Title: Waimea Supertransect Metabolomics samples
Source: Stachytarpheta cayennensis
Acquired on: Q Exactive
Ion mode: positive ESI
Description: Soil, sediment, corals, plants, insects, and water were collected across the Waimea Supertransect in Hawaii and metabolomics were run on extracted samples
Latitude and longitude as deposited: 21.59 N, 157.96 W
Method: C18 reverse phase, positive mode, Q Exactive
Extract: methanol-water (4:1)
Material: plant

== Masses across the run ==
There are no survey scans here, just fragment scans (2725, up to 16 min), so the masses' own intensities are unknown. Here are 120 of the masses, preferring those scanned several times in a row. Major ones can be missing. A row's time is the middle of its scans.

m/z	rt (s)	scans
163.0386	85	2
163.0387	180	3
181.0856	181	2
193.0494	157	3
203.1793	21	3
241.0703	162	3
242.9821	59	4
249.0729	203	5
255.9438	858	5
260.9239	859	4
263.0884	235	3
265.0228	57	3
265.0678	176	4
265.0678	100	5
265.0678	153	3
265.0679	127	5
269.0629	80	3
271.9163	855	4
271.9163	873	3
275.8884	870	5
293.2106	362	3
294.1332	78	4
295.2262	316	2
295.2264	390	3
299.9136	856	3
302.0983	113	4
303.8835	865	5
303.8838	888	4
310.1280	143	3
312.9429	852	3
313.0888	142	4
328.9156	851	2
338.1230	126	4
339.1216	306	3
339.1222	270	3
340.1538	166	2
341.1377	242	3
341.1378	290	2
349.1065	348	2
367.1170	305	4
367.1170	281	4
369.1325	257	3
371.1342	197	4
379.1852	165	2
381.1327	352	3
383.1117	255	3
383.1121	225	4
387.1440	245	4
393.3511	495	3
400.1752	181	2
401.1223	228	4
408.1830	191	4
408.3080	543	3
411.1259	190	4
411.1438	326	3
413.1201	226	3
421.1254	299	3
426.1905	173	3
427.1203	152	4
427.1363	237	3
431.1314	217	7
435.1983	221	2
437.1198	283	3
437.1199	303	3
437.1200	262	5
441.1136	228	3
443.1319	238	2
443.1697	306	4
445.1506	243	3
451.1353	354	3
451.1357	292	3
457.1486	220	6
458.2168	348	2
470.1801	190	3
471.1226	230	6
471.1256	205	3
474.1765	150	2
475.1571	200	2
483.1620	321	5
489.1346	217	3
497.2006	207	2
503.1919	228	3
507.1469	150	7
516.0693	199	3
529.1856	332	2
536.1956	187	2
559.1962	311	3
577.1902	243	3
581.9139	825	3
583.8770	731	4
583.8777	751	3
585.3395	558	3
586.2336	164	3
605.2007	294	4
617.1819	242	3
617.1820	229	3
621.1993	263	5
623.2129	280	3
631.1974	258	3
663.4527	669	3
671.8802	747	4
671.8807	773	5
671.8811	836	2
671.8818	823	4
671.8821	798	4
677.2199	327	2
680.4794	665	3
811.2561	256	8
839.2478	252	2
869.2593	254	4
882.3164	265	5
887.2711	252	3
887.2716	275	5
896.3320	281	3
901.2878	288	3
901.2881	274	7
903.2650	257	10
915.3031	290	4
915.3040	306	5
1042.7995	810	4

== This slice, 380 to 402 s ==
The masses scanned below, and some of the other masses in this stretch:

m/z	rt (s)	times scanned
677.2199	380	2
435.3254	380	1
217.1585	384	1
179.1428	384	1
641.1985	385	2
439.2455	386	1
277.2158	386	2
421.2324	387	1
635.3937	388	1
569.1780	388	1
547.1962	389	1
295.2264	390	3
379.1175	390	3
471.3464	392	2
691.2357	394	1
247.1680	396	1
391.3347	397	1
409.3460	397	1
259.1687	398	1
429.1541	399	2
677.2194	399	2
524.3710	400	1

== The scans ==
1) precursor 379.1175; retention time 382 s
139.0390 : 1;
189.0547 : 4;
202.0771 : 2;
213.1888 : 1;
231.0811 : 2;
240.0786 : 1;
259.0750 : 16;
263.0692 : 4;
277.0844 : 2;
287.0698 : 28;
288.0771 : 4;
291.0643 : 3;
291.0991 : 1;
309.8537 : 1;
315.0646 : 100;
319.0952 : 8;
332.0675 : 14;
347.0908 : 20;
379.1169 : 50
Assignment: Composition C22H19O6+; not identified further. Estimated probability 0.96.
Fragment ions: 259.0750 = C18H11O2+ | 287.0698 = C19H11O3+ | 315.0646 = C20H11O4+ | 332.0675 = C20H12O5+• | 347.0908 = C21H15O5+ | 379.1169 = C22H19O6+ precursor

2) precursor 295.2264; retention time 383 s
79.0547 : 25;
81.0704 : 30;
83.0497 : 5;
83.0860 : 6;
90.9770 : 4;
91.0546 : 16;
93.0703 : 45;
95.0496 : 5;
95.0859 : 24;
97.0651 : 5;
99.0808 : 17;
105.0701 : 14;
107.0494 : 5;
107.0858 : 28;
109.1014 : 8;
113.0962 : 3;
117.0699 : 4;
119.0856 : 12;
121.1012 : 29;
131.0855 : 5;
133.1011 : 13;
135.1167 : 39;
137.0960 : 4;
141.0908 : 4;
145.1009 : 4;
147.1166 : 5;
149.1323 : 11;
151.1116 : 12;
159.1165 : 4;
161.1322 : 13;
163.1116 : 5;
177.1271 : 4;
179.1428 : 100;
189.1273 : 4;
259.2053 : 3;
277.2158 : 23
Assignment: Likely formula C18H30O3 ([M+H]+, ion C18H31O3+). Estimated probability 0.93.
Fragment ions: 79.0547 = C6H7+ | 81.0704 = C6H9+ | 83.0497 = C5H7O+ | 83.0860 = C6H11+ | 91.0546 = C7H7+ | 93.0703 = C7H9+ | 95.0496 = C6H7O+ | 95.0859 = C7H11+ | 97.0651 = C6H9O+ | 99.0808 = C6H11O+ | 105.0701 = C8H9+ | 107.0494 = C7H7O+ | 107.0858 = C8H11+ | 109.1014 = C8H13+ | 119.0856 = C9H11+ | 121.1012 = C9H13+ | 131.0855 = C10H11+ | 133.1011 = C10H13+ | 135.1167 = C10H15+ | 137.0960 = C9H13O+ | 147.1166 = C11H15+ | 149.1323 = C11H17+ | 151.1116 = C10H15O+ | 159.1165 = C12H15+ | 161.1322 = C12H17+ | 163.1116 = C11H15O+ | 179.1428 = C12H19O+ | 277.2158 = C18H29O2+

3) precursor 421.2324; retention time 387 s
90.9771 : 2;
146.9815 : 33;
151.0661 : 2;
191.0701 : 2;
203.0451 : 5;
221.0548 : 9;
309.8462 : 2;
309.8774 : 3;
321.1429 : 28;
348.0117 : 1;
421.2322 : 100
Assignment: Likely formula C18H39O7P ([M+Na]+, ion C18H39NaO7P+). Estimated probability 0.99.
Fragment ions: 146.9815 = C2H5NaO4P+ | 203.0451 = C6H13NaO4P+ | 221.0548 = C6H15NaO5P+ | 421.2322 = C18H39NaO7P+ precursor
Structure candidates for C18H39O7P [M+Na]+, most likely first: Tri(butoxyethyl)phosphate, CCCCOCCOP(=O)(OCCOCCCC)OCCOCCCC, p=0.17 | none of these, p=0.83

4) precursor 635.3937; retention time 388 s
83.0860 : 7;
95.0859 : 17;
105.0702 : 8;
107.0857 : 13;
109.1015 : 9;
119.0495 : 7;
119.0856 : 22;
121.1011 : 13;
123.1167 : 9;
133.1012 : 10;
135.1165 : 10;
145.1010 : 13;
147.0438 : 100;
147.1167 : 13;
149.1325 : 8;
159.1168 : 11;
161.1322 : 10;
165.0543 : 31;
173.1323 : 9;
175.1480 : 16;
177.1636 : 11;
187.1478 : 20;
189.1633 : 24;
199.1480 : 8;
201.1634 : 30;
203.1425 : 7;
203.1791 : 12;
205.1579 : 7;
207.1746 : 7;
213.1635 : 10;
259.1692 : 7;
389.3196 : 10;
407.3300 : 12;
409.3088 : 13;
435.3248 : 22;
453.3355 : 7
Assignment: Likely formula C39H54O7 ([M+H]+, ion C39H55O7+). Estimated probability 0.99.
Fragment ions: 83.0860 = C6H11+ | 95.0859 = C7H11+ | 105.0702 = C8H9+ | 107.0857 = C8H11+ | 109.1015 = C8H13+ | 119.0495 = C8H7O+ | 119.0856 = C9H11+ | 121.1011 = C9H13+ | 123.1167 = C9H15+ | 133.1012 = C10H13+ | 135.1165 = C10H15+ | 145.1010 = C11H13+ | 147.0438 = C9H7O2+ | 147.1167 = C11H15+ | 149.1325 = C11H17+ | 159.1168 = C12H15+ | 161.1322 = C12H17+ | 165.0543 = C9H9O3+ | 173.1323 = C13H17+ | 175.1480 = C13H19+ | 177.1636 = C13H21+ | 187.1478 = C14H19+ | 189.1633 = C14H21+ | 199.1480 = C15H19+ | 201.1634 = C15H21+ | 203.1425 = C14H19O+ | 203.1791 = C15H23+ | 205.1579 = C14H21O+ | 207.1746 = C14H23O+ | 213.1635 = C16H21+ | 259.1692 = C17H23O2+ | 389.3196 = C29H41+ | 453.3355 = C30H45O3+

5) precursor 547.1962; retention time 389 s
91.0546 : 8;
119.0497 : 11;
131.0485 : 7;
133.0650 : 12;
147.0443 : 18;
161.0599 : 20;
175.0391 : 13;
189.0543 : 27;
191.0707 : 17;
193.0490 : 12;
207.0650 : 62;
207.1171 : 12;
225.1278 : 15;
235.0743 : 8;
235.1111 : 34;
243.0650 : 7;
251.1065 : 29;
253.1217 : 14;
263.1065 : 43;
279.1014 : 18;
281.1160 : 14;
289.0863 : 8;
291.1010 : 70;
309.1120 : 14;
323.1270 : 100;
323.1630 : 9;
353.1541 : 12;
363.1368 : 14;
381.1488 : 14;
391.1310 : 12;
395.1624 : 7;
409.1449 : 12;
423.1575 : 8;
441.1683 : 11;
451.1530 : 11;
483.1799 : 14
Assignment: Low-mass fragments fit 91.0546 C7H7+.

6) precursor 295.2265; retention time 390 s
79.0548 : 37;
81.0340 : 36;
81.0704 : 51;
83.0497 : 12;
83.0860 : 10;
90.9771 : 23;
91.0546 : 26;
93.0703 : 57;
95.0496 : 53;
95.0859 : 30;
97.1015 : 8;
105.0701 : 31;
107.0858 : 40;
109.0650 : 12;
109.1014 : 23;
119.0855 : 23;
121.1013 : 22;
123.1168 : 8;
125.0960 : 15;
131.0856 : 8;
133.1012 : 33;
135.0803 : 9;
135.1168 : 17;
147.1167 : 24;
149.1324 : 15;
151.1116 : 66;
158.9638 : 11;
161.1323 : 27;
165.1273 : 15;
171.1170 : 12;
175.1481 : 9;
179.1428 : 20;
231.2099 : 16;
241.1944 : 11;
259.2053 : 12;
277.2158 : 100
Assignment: Tentatively the lipid FA 18:3;O (C18H30O3, [M+H]+). Estimated probability 0.55.
Fragment ions: 79.0548 = C6H7+ | 81.0340 = C5H5O+ | 81.0704 = C6H9+ | 83.0497 = C5H7O+ | 83.0860 = C6H11+ | 91.0546 = C7H7+ | 93.0703 = C7H9+ | 95.0496 = C6H7O+ | 95.0859 = C7H11+ | 97.1015 = C7H13+ | 105.0701 = C8H9+ | 107.0858 = C8H11+ | 109.0650 = C7H9O+ | 109.1014 = C8H13+ | 119.0855 = C9H11+ | 121.1013 = C9H13+ | 123.1168 = C9H15+ | 125.0960 = C8H13O+ | 131.0856 = C10H11+ | 133.1012 = C10H13+ | 135.0803 = C9H11O+ | 135.1168 = C10H15+ | 147.1167 = C11H15+ | 149.1324 = C11H17+ | 151.1116 = C10H15O+ | 161.1323 = C12H17+ | 165.1273 = C11H17O+ | 175.1481 = C13H19+ | 179.1428 = C12H19O+ | 241.1944 = C18H25+ | 259.2053 = C18H27O+ | 277.2158 = C18H29O2+

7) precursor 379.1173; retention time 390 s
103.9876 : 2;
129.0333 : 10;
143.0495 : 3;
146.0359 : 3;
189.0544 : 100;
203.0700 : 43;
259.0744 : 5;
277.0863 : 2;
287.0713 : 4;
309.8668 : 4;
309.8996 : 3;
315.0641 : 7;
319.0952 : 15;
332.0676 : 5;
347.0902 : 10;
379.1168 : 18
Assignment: Likely formula C22H18O6 ([M+H]+, ion C22H19O6+). Estimated probability 0.82.
Fragment ions: 129.0333 = C9H5O+ | 189.0544 = C11H9O3+ | 203.0700 = C12H11O3+ | 287.0713 = C19H11O3+ | 379.1168 = C22H19O6+ precursor
Structure candidates for C22H18O6 [M+H]+, most likely first: COC(=O)c1ccc2oc(CCc3cc4cc(C(=O)OC)ccc4o3)cc2c1, p=0.14 | COC(=O)c1ccc2cc(CCc3cc4ccc(C(=O)OC)cc4o3)oc2c1, p=0.08 | COC(=O)c1ccc(C=CC(=O)C(=O)C=Cc2ccc(C(=O)OC)cc2)cc1, p=0.04 | none of these, p=0.74

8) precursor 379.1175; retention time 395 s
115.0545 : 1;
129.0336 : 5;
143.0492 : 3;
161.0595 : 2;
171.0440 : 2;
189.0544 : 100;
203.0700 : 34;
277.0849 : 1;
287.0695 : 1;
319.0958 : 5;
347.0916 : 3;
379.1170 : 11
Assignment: Composition C22H19O6+; not identified further. Estimated probability 0.96.
Fragment ions: 129.0336 = C9H5O+ | 189.0544 = C11H9O3+ | 203.0700 = C12H11O3+ | 379.1170 = C22H19O6+ precursor

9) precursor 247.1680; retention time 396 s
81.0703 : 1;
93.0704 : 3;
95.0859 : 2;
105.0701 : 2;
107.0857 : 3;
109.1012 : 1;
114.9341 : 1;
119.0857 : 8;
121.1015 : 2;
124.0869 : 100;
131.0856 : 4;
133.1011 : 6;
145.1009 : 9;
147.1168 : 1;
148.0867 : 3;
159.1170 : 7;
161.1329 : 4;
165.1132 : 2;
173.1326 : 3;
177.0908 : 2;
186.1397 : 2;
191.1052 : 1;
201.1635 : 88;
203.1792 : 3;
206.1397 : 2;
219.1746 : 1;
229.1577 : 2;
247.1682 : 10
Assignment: Ion formula probably C16H23O2+. This ion alone may not settle the call.

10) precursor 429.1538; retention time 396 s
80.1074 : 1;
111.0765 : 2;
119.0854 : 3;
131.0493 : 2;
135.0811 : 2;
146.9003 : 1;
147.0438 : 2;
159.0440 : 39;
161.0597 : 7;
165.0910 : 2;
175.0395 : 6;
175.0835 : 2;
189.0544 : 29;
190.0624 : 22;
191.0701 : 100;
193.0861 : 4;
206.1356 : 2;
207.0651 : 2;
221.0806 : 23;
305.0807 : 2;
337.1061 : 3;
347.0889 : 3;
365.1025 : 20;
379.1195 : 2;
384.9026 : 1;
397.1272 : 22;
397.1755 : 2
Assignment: Likely formula C23H24O8 ([M+H]+, ion C23H25O8+). Estimated probability 0.88.
Fragment ions: 159.0440 = C10H7O2+ | 161.0597 = C10H9O2+ | 175.0395 = C10H7O3+ | 189.0544 = C11H9O3+ | 190.0624 = C11H10O3+• | 191.0701 = C11H11O3+ | 193.0861 = C11H13O3+ | 221.0806 = C12H13O4+ | 365.1025 = C21H17O6+
Structure candidates for C23H24O8 [M+H]+, most likely first: COC(=O)C=Cc1ccc(OCOc2ccc(C=CC(=O)OC)cc2OC)c(OC)c1, p=0.18 | COC(=O)C=Cc1cc(OC)c2c(c1)C(C(=O)OC)C(c1ccc(OC)c(OC)c1)O2, p=0.07 | none of these, p=0.75

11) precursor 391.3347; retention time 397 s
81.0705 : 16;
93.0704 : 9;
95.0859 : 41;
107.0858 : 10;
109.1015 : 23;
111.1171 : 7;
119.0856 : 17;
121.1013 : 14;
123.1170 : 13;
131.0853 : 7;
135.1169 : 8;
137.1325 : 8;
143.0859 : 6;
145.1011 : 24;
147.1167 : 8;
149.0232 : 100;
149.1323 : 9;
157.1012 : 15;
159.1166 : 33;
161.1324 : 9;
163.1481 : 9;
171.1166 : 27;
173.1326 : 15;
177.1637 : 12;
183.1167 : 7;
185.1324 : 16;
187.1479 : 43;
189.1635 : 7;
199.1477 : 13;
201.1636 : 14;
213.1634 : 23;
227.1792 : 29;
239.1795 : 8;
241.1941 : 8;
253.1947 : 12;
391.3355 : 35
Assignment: Ion formula probably C29H43+. May be an in-source fragment. Estimated probability 0.70.
Fragment ions: 81.0705 = C6H9+ | 93.0704 = C7H9+ | 95.0859 = C7H11+ | 107.0858 = C8H11+ | 109.1015 = C8H13+ | 111.1171 = C8H15+ | 119.0856 = C9H11+ | 121.1013 = C9H13+ | 123.1170 = C9H15+ | 131.0853 = C10H11+ | 135.1169 = C10H15+ | 137.1325 = C10H17+ | 143.0859 = C11H11+ | 145.1011 = C11H13+ | 147.1167 = C11H15+ | 149.1323 = C11H17+ | 157.1012 = C12H13+ | 159.1166 = C12H15+ | 161.1324 = C12H17+ | 163.1481 = C12H19+ | 171.1166 = C13H15+ | 173.1326 = C13H17+ | 177.1637 = C13H21+ | 183.1167 = C14H15+ | 185.1324 = C14H17+ | 187.1479 = C14H19+ | 189.1635 = C14H21+ | 199.1477 = C15H19+ | 201.1636 = C15H21+ | 213.1634 = C16H21+ | 227.1792 = C17H23+ | 239.1795 = C18H23+ | 253.1947 = C19H25+ | 391.3355 = C29H43+ precursor

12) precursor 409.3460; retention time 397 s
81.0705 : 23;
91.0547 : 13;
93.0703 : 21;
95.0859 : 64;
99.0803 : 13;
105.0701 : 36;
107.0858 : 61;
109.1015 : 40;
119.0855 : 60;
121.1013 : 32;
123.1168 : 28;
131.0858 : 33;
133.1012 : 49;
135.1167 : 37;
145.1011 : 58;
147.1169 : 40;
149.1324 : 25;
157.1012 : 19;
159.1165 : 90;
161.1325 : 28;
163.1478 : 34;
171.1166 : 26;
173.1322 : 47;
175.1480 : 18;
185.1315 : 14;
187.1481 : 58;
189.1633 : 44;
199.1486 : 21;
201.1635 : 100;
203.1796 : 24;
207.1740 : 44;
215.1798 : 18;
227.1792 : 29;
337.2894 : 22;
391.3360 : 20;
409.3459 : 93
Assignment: Composition C29H45O+; not identified further. Estimated probability 1.00.
Fragment ions: 81.0705 = C6H9+ | 91.0547 = C7H7+ | 93.0703 = C7H9+ | 95.0859 = C7H11+ | 99.0803 = C6H11O+ | 105.0701 = C8H9+ | 107.0858 = C8H11+ | 109.1015 = C8H13+ | 119.0855 = C9H11+ | 121.1013 = C9H13+ | 123.1168 = C9H15+ | 131.0858 = C10H11+ | 133.1012 = C10H13+ | 135.1167 = C10H15+ | 145.1011 = C11H13+ | 147.1169 = C11H15+ | 149.1324 = C11H17+ | 157.1012 = C12H13+ | 159.1165 = C12H15+ | 161.1325 = C12H17+ | 163.1478 = C12H19+ | 171.1166 = C13H15+ | 173.1322 = C13H17+ | 175.1480 = C13H19+ | 187.1481 = C14H19+ | 189.1633 = C14H21+ | 199.1486 = C15H19+ | 201.1635 = C15H21+ | 203.1796 = C15H23+ | 207.1740 = C14H23O+ | 215.1798 = C16H23+ | 227.1792 = C17H23+ | 337.2894 = C25H37+ | 391.3360 = C29H43+ | 409.3459 = C29H45O+ precursor

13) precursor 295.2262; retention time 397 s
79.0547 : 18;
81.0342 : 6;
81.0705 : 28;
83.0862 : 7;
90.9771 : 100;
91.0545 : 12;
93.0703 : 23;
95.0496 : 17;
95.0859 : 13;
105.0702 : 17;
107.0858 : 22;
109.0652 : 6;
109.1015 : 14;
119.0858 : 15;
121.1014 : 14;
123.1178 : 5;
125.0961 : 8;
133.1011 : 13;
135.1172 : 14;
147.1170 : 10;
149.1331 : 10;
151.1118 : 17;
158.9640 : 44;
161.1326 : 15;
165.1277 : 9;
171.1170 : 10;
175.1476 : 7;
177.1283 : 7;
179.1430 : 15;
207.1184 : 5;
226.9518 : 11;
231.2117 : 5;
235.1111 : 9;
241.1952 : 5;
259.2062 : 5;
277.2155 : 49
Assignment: Likely formula C18H30O3 ([M+H]+, ion C18H31O3+). Estimated probability 0.80.
Fragment ions: 79.0547 = C6H7+ | 81.0342 = C5H5O+ | 81.0705 = C6H9+ | 83.0862 = C6H11+ | 91.0545 = C7H7+ | 93.0703 = C7H9+ | 95.0496 = C6H7O+ | 95.0859 = C7H11+ | 105.0702 = C8H9+ | 107.0858 = C8H11+ | 109.0652 = C7H9O+ | 109.1015 = C8H13+ | 119.0858 = C9H11+ | 121.1014 = C9H13+ | 123.1178 = C9H15+ | 125.0961 = C8H13O+ | 133.1011 = C10H13+ | 135.1172 = C10H15+ | 147.1170 = C11H15+ | 149.1331 = C11H17+ | 151.1118 = C10H15O+ | 161.1326 = C12H17+ | 165.1277 = C11H17O+ | 175.1476 = C13H19+ | 177.1283 = C12H17O+ | 179.1430 = C12H19O+ | 231.2117 = C17H27+ | 241.1952 = C18H25+ | 259.2062 = C18H27O+

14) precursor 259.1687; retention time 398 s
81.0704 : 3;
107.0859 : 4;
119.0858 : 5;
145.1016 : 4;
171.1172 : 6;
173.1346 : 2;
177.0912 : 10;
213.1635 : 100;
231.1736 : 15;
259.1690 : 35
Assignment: Composition C17H23O2+; not identified further. Estimated probability 0.99.
Fragment ions: 107.0859 = C8H11+ | 119.0858 = C9H11+ | 171.1172 = C13H15+ | 177.0912 = C11H13O2+ | 213.1635 = C16H21+ | 231.1736 = C16H23O+ | 259.1690 = C17H23O2+ precursor

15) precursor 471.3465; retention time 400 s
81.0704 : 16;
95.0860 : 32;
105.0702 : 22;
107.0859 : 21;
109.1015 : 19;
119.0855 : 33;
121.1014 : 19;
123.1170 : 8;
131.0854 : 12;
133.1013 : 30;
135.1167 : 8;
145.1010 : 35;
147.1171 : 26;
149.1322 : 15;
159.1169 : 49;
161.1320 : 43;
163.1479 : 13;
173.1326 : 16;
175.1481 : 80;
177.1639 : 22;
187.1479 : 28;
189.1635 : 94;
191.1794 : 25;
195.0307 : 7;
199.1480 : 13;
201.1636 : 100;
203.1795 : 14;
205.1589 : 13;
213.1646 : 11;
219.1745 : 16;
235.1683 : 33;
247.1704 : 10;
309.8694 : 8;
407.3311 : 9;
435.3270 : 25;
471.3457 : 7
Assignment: Composition C30H47O4+; not identified further. Estimated probability 1.00. Likely class: Prenol lipids.
Fragment ions: 81.0704 = C6H9+ | 95.0860 = C7H11+ | 105.0702 = C8H9+ | 107.0859 = C8H11+ | 109.1015 = C8H13+ | 119.0855 = C9H11+ | 121.1014 = C9H13+ | 123.1170 = C9H15+ | 131.0854 = C10H11+ | 133.1013 = C10H13+ | 135.1167 = C10H15+ | 145.1010 = C11H13+ | 147.1171 = C11H15+ | 149.1322 = C11H17+ | 159.1169 = C12H15+ | 161.1320 = C12H17+ | 163.1479 = C12H19+ | 173.1326 = C13H17+ | 175.1481 = C13H19+ | 177.1639 = C13H21+ | 187.1479 = C14H19+ | 189.1635 = C14H21+ | 191.1794 = C14H23+ | 199.1480 = C15H19+ | 201.1636 = C15H21+ | 203.1795 = C15H23+ | 205.1589 = C14H21O+ | 213.1646 = C16H21+ | 219.1745 = C15H23O+ | 247.1704 = C16H23O2+ | 407.3311 = C29H43O+ | 435.3270 = C30H43O2+ | 471.3457 = C30H47O4+ precursor

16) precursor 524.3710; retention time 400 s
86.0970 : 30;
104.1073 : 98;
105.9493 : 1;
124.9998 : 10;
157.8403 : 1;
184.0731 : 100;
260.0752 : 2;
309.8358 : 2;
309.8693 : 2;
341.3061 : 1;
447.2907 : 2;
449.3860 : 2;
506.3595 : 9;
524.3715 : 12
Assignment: lysophosphatidylcholine; LPC 18:0; C26H54NO7P; [M+H]+.
Fragment ions: 86.0970 = C5H12N+ | 104.1073 = C5H14NO+ | 124.9998 = C2H6O4P+ | 184.0731 = C5H15NO4P+ | 524.3715 = C26H55NO7P+ precursor

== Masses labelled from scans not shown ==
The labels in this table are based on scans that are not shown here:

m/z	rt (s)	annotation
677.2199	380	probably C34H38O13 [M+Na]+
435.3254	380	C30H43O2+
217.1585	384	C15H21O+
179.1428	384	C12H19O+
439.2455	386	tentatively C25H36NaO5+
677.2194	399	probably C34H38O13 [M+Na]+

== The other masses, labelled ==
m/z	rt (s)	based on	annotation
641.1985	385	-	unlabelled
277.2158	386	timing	probably [M+H-H2O]+ of the molecule that gives 295.2264 (tentatively FA 18:3;O)
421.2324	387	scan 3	probably C18H39O7P [M+Na]+
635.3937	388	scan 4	probably C39H54O7 [M+H]+
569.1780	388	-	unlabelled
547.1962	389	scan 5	unlabelled
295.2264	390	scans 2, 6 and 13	tentatively FA 18:3;O, C18H30O3 [M+H]+
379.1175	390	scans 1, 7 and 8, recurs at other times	probably C22H18O6 [M+H]+ (perhaps background, or a peak's tail)
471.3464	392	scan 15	C30H47O4+
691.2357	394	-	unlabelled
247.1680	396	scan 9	tentatively C16H23O2+
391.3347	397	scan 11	tentatively C29H43+
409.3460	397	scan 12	C29H45O+
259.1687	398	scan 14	C17H23O2+
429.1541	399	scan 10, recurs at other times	probably C23H24O8 [M+H]+ (perhaps background, or a peak's tail)
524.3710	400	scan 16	LPC 18:0, C26H54NO7P [M+H]+

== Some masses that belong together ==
- At 390 s, 2 masses probably come from one molecule, tentatively FA 18:3;O (C18H30O3): 295.2264 [M+H]+ and 277.2158 [M+H-H2O]+.